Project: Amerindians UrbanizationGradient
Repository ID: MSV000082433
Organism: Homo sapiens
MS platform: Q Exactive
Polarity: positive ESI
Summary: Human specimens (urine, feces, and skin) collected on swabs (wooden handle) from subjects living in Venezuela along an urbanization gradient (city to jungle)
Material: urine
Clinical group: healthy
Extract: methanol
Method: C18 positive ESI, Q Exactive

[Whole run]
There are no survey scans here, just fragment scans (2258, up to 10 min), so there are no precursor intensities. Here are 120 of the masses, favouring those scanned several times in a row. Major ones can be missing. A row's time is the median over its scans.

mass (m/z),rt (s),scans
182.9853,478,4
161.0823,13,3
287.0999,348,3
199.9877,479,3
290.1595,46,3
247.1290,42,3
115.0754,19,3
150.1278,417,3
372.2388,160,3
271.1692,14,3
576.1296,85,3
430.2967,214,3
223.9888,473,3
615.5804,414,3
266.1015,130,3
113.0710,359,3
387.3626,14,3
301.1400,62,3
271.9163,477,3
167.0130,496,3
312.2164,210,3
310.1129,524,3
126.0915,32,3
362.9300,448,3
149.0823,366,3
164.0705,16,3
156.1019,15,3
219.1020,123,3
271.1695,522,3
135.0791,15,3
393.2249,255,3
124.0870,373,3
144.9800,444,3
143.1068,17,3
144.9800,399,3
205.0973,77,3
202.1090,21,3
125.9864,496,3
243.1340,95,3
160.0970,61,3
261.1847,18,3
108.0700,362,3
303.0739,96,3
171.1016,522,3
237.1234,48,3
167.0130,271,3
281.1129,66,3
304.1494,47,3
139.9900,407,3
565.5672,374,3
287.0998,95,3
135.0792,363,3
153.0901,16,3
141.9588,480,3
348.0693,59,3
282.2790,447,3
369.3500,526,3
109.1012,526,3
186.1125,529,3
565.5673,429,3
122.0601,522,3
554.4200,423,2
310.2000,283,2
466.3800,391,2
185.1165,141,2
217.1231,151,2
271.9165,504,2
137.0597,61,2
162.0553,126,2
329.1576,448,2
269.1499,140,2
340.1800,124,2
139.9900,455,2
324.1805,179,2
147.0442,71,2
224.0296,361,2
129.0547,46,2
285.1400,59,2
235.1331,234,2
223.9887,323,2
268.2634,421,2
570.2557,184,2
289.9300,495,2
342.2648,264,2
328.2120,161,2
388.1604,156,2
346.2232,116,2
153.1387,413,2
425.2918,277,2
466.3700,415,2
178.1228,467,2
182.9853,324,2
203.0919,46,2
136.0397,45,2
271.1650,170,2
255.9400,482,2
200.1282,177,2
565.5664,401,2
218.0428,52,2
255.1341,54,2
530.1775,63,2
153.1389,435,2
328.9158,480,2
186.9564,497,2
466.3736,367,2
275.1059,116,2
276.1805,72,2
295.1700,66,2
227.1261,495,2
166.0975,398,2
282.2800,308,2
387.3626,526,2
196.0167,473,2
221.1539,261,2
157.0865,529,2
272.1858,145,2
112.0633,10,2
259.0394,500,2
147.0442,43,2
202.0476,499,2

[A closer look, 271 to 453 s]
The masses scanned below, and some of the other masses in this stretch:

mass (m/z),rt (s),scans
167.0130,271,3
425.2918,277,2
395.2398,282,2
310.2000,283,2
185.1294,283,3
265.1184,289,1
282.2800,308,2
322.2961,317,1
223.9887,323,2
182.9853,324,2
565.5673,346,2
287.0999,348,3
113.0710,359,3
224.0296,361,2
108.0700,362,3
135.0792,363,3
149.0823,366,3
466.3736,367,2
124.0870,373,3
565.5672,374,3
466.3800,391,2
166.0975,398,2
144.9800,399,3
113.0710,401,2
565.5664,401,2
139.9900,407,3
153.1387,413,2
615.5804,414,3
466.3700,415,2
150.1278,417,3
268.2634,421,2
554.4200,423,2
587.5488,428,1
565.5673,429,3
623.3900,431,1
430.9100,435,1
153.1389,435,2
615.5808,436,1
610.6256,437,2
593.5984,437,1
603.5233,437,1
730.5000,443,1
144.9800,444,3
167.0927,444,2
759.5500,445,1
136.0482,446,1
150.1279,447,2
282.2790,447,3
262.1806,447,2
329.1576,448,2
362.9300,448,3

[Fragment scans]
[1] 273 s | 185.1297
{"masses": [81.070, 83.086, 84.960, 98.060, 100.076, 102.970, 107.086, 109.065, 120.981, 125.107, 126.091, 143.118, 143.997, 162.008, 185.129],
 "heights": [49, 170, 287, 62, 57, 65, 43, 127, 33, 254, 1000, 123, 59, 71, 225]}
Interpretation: C9H17N2O2+; most likely C9H16N2O2 as [M+H]+. No structure assigned. Confidence 0.92.
Possible structures for C9H16N2O2 [M+H]+ (probability):
N-[3-(2-oxopyrrolidin-1-yl)propyl]acetamide, CC(=O)NCCCN1CCCC1=O, p=49%
something else, p=51%
Peak formulas, by exact mass:
81.070 C6H9+
83.086 C6H11+
98.060 C5H8NO+
100.076 C5H10NO+
107.086 C8H11+
109.065 C7H9O+
125.107 C7H13N2+
126.091 C7H12NO+
143.118 C7H15N2O+
185.129 precursor

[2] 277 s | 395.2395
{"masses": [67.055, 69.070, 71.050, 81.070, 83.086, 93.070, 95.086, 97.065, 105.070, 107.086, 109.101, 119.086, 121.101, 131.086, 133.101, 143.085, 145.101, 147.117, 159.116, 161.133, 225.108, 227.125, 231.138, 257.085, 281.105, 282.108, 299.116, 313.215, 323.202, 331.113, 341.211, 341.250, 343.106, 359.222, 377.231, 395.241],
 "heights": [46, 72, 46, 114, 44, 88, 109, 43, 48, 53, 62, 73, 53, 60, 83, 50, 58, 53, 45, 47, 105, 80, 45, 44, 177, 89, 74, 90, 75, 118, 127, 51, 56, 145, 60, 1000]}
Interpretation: Ion formula probably C20H36NaO6+. Confidence 0.55.
Peak formulas, by exact mass:
67.055 C5H7+
69.070 C5H9+
71.050 C4H7O+
81.070 C6H9+
83.086 C6H11+
93.070 C7H9+
95.086 C7H11+
97.065 C6H9O+
105.070 C8H9+
107.086 C8H11+
109.101 C8H13+
119.086 C9H11+
121.101 C9H13+
131.086 C10H11+
133.101 C10H13+
143.085 C11H11+
145.101 C11H13+
147.117 C11H15+
159.116 C12H15+
161.133 C12H17+
227.125 C10H20NaO4+
377.231 C20H34NaO5+
395.241 precursor

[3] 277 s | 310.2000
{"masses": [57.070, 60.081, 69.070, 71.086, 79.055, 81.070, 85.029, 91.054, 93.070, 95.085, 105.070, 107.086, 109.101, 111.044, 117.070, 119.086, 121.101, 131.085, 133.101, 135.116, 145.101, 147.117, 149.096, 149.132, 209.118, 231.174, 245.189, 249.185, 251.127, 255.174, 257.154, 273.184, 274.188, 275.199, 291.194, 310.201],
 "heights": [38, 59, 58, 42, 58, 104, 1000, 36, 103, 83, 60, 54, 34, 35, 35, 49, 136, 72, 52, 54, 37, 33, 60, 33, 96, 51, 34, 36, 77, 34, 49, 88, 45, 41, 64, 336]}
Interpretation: [M+H]+ of CAR 10:3, C17H27NO4 (rule-based lipid annotation).
Peak formulas, by exact mass:
60.081 C3H10N+
69.070 C5H9+
71.086 C5H11+
79.055 C6H7+
81.070 C6H9+
85.029 C4H5O2+
93.070 C7H9+
95.085 C7H11+
105.070 C8H9+
107.086 C8H11+
119.086 C9H11+
121.101 C9H13+
131.085 C10H11+
133.101 C10H13+
135.116 C10H15+
149.096 C10H13O+
209.118 C12H17O3+
231.174 C16H23O+
251.127 C14H19O4+
257.154 C17H21O2+
310.201 precursor

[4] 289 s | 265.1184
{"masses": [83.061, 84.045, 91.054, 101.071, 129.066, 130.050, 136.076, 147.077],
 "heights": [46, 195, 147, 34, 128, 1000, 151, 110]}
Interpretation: Level 2: Phenylacetylglutamine | C13H16N2O4 | [M+H]+ | C(CC(NC(=O)Cc1ccccc1)C(=O)O)C(N)=O. Belongs to Organic acids and derivatives / Carboxylic acids and derivatives.
Peak formulas, by exact mass:
83.061 C4H7N2+
84.045 C4H6NO+
91.054 C7H7+ benzyl/tropylium
101.071 C4H9N2O+
129.066 C5H9N2O2+
130.050 C5H8NO3+
136.076 C8H10NO+
147.077 C5H11N2O3+

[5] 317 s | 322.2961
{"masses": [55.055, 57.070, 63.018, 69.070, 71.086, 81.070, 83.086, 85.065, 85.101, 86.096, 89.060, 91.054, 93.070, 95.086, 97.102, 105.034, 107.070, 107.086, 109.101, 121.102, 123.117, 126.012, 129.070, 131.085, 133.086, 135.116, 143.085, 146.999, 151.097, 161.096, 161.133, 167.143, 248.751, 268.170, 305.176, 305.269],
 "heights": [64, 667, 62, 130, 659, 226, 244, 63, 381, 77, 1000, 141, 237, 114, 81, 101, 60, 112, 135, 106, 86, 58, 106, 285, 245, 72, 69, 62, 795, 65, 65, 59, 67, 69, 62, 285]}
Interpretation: C17H40NO4+; most likely C17H36O4 as [M+NH4]+. No structure assigned. Confidence 0.96. Class: Organooxygen compounds.
Possible structures for C17H36O4 [M+NH4]+ (probability):
2-[2-(2-undecoxyethoxy)ethoxy]ethanol, CCCCCCCCCCCOCCOCCOCCO, p=44%
2-[2-[2-(8-methyldecoxy)ethoxy]ethoxy]ethanol, CCC(C)CCCCCCCOCCOCCOCCO, p=4%
something else, p=52%
Peak formulas, by exact mass:
55.055 C4H7+
57.070 C4H9+
69.070 C5H9+
71.086 C5H11+
81.070 C6H9+
83.086 C6H11+
85.065 C5H9O+
85.101 C6H13+
91.054 C7H7+
93.070 C7H9+
95.086 C7H11+
97.102 C7H13+
107.070 C4H11O3+
107.086 C8H11+
109.101 C8H13+
121.102 C9H13+
123.117 C9H15+
135.116 C10H15+
151.097 C6H15O4+
161.133 C12H17+
167.143 C11H19O+
305.269 C17H37O4+

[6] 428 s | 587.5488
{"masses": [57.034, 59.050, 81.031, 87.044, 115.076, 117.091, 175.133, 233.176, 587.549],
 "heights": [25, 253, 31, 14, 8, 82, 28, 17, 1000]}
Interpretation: Tentatively N-[2-(hexadecanoylamino)ethyl]octadecanamide, CCCCCCCCCCCCCCCCCC(=O)NCCNC(=O)CCCCCCCCCCCCCCC or a related isomer (C36H72N2O2, [M+Na]+). Another ion of the same compound would help confirm this. Confidence 0.69.
Peak formulas, by exact mass:
57.034 C3H5O+
59.050 C3H7O+
81.031 C3H6NaO+
87.044 C4H7O2+
117.091 C6H13O2+
587.549 precursor

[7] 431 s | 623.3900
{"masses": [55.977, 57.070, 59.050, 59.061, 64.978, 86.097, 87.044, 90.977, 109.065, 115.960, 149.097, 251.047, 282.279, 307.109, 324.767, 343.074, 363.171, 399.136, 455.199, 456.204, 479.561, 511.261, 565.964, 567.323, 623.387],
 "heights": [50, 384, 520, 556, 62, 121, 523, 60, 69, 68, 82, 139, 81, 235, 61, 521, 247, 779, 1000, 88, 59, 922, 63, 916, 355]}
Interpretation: By mass alone: 149.097 C10H13O+, 109.065 C7H9O+, 87.044 C4H7O2+, 86.097 C5H12N+, 59.061 C2H7N2+, 59.050 C3H7O+, 57.070 C4H9+. No confident formula. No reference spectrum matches.

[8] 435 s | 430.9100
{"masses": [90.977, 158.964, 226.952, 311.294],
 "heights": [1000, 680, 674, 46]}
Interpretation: Reads as salt cluster ion. Confidence 0.80.

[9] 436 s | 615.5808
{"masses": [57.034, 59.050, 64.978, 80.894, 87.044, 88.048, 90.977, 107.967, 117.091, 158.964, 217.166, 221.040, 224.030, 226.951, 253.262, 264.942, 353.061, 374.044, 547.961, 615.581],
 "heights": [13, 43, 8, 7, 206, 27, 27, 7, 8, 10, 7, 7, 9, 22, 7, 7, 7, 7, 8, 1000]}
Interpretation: [M+Na]+ of C38H76N2O2; probably CCCCCCCCCCCCCCCCCC(=O)NCCNC(=O)CCCCCCCCCCCCCCCCC or a near isomer. Confidence 0.71. Class: Fatty Acyls. Another ion of the same compound would help confirm this.
Peak formulas, by exact mass:
57.034 C3H5O+
59.050 C3H7O+
87.044 C4H7O2+
117.091 C6H13O2+
615.581 precursor

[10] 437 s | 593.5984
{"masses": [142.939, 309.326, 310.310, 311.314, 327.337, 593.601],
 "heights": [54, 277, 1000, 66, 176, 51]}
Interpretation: Elutes with scan 9, and together they fit one molecule, C38H76N2O2, as [M+Na]+ there and [M+H]+ here. [M+H]+ of C38H76N2O2; probably CCCCCCCCCCCCCCCCCC(=O)NCCNC(=O)CCCCCCCCCCCCCCCCC or a near isomer. Confidence 0.75. Class: Fatty Acyls.
Peak formulas, by exact mass:
309.326 C20H41N2+
310.310 C20H40NO+
327.337 C20H43N2O+
593.601 precursor

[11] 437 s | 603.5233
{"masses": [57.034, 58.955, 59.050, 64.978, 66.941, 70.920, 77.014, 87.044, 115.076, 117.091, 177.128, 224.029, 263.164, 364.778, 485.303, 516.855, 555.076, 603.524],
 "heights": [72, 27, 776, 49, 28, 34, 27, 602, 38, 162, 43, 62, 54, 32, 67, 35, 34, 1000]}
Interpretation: By mass alone: 87.044 C4H7O2+, 59.050 C3H7O+, 57.034 C3H5O+. Candidate ion formulas, none certain: C35H71O7+ 0.17. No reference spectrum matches.

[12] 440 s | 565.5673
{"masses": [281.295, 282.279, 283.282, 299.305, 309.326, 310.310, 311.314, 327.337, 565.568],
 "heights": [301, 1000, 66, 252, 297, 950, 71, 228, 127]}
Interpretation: Comes out with scan 6, and together they fit one molecule, C36H72N2O2, as [M+Na]+ there and [M+H]+ here. The ion is then C36H73N2O2+.
Peak formulas, by exact mass:
281.295 C18H37N2+
282.279 C18H36NO+
299.305 C18H39N2O+
309.326 C20H41N2+
310.310 C20H40NO+
327.337 C20H43N2O+
565.568 precursor

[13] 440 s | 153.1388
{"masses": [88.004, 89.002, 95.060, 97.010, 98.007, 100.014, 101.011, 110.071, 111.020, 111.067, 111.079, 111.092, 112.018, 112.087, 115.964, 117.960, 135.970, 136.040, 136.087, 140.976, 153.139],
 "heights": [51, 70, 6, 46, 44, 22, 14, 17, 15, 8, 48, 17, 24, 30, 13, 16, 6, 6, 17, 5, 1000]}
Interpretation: Ion formula C9H17N2+; adduct and structure open. Another ion of the same compound would help confirm this.

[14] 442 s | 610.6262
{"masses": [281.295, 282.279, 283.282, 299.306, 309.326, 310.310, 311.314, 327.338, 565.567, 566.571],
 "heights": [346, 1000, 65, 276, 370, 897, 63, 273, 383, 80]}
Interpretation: Comes out with scan 9, and the two masses fit one molecule, C38H76N2O2, as [M+Na]+ there and [M+NH4]+ here. So this ion is probably C38H80N3O2+.
Peak formulas, by exact mass:
281.295 C18H37N2+
282.279 C18H36NO+
299.306 C18H39N2O+
309.326 C20H41N2+
310.310 C20H40NO+
327.338 C20H43N2O+
565.567 C36H73N2O2+

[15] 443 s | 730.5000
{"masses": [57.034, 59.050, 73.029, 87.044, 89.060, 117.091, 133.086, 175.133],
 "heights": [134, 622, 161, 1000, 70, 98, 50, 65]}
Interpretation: Ion formula probably C35H72NO14+. Confidence 0.64.
Peak formulas, by exact mass:
57.034 C3H5O+
59.050 C3H7O+
73.029 C3H5O2+
87.044 C4H7O2+
89.060 C4H9O2+
117.091 C6H13O2+
133.086 C6H13O3+
175.133 C9H19O3+

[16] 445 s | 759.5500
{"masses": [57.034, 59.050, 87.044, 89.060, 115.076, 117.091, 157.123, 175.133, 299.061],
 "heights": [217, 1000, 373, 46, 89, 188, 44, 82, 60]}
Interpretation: By mass alone: 87.044 C4H7O2+, 59.050 C3H7O+, 57.034 C3H5O+. No confident formula. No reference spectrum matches.

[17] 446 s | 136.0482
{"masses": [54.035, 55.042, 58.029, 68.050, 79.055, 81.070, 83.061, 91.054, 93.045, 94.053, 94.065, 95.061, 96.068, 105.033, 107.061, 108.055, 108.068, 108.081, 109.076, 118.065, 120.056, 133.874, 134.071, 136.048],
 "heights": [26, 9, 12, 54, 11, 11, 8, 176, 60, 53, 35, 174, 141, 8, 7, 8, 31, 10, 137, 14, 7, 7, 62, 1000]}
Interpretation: Ion formula C4H7N3NaO+; adduct and structure open. Another ion of the same compound would help confirm this.

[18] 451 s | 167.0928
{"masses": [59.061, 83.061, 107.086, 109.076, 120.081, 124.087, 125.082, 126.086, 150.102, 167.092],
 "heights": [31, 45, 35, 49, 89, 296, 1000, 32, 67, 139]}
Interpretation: Ion formula probably C7H11N4O+. Confidence 0.82.
Possible structures for C7H10N4O [M+H]+ (probability):
CC(=O)Nc1nc(C)nc(C)n1 (in silico), p=13%
CC(=O)Nc1ncc(C)c(N)n1 (in silico), p=3%
something else, p=84%
Peak formulas, by exact mass:
83.061 C4H7N2+
109.076 C6H9N2+
124.087 C6H10N3+
125.082 C5H9N4+
167.092 precursor

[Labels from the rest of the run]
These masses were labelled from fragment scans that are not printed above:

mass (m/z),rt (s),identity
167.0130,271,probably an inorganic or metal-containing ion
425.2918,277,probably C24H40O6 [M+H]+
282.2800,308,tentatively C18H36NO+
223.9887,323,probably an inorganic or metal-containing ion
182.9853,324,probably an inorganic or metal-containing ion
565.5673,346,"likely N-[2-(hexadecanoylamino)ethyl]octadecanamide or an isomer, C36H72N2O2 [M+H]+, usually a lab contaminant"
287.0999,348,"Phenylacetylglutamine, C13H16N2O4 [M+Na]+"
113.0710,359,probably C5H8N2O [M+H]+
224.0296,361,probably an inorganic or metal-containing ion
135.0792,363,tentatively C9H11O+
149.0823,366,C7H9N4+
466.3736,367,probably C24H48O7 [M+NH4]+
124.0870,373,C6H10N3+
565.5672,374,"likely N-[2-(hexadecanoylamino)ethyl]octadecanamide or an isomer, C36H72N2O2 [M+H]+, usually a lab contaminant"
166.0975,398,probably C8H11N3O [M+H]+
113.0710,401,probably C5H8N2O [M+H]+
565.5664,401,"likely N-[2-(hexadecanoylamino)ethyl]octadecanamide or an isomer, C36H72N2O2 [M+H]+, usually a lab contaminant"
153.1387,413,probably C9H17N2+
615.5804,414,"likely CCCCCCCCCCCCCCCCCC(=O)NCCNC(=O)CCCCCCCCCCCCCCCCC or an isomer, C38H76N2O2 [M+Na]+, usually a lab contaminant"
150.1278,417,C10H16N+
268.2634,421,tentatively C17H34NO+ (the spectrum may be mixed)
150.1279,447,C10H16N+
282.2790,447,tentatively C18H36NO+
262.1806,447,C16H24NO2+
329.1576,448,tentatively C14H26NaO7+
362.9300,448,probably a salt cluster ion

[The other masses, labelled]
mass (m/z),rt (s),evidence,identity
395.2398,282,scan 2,tentatively C20H36NaO6+
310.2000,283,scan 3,"CAR 10:3, C17H27NO4 [M+H]+"
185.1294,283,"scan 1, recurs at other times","probably C9H16N2O2 [M+H]+ (perhaps background, or a peak's tail)"
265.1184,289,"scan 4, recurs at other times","putatively Phenylacetylglutamine, C13H16N2O4 [M+H]+ (perhaps background, or a peak's tail)"
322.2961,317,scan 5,probably C17H36O4 [M+NH4]+
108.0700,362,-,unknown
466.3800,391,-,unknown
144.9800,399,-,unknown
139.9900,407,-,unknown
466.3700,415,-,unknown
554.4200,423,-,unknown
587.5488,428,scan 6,"tentatively N-[2-(hexadecanoylamino)ethyl]octadecanamide or an isomer, C36H72N2O2 [M+Na]+, usually a lab contaminant"
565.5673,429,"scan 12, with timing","probably [M+H]+ of the molecule that gives 587.5488 (tentatively N-[2-(hexadecanoylamino)ethyl]octadecanamide or an isomer), usually a lab contaminant"
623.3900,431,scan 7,unknown
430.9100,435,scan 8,probably a salt cluster ion
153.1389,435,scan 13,probably C9H17N2+
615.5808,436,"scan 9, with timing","probably [M+Na]+ of the molecule that gives 593.5984 (C38H76N2O2), usually a lab contaminant"
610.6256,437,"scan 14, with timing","probably [M+NH4]+ of the molecule that gives 593.5984 (C38H76N2O2), usually a lab contaminant"
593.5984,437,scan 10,"likely CCCCCCCCCCCCCCCCCC(=O)NCCNC(=O)CCCCCCCCCCCCCCCCC or an isomer, C38H76N2O2 [M+H]+, usually a lab contaminant"
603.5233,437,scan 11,unknown
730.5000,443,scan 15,tentatively C35H72NO14+
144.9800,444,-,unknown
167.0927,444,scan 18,tentatively C7H11N4O+
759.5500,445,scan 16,unknown
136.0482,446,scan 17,probably C4H7N3NaO+

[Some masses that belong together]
- At 428 s, 2 masses probably come from one molecule, tentatively N-[2-(hexadecanoylamino)ethyl]octadecanamide or an isomer (C36H72N2O2), usually a lab contaminant: 587.5488 [M+Na]+ and 565.5673 [M+H]+.
- At 437 s, 3 masses probably come from one molecule, likely CCCCCCCCCCCCCCCCCC(=O)NCCNC(=O)CCCCCCCCCCCCCCCCC or an isomer (C38H76N2O2), usually a lab contaminant: 593.5984 [M+H]+, 615.5808 [M+Na]+ and 610.6256 [M+NH4]+.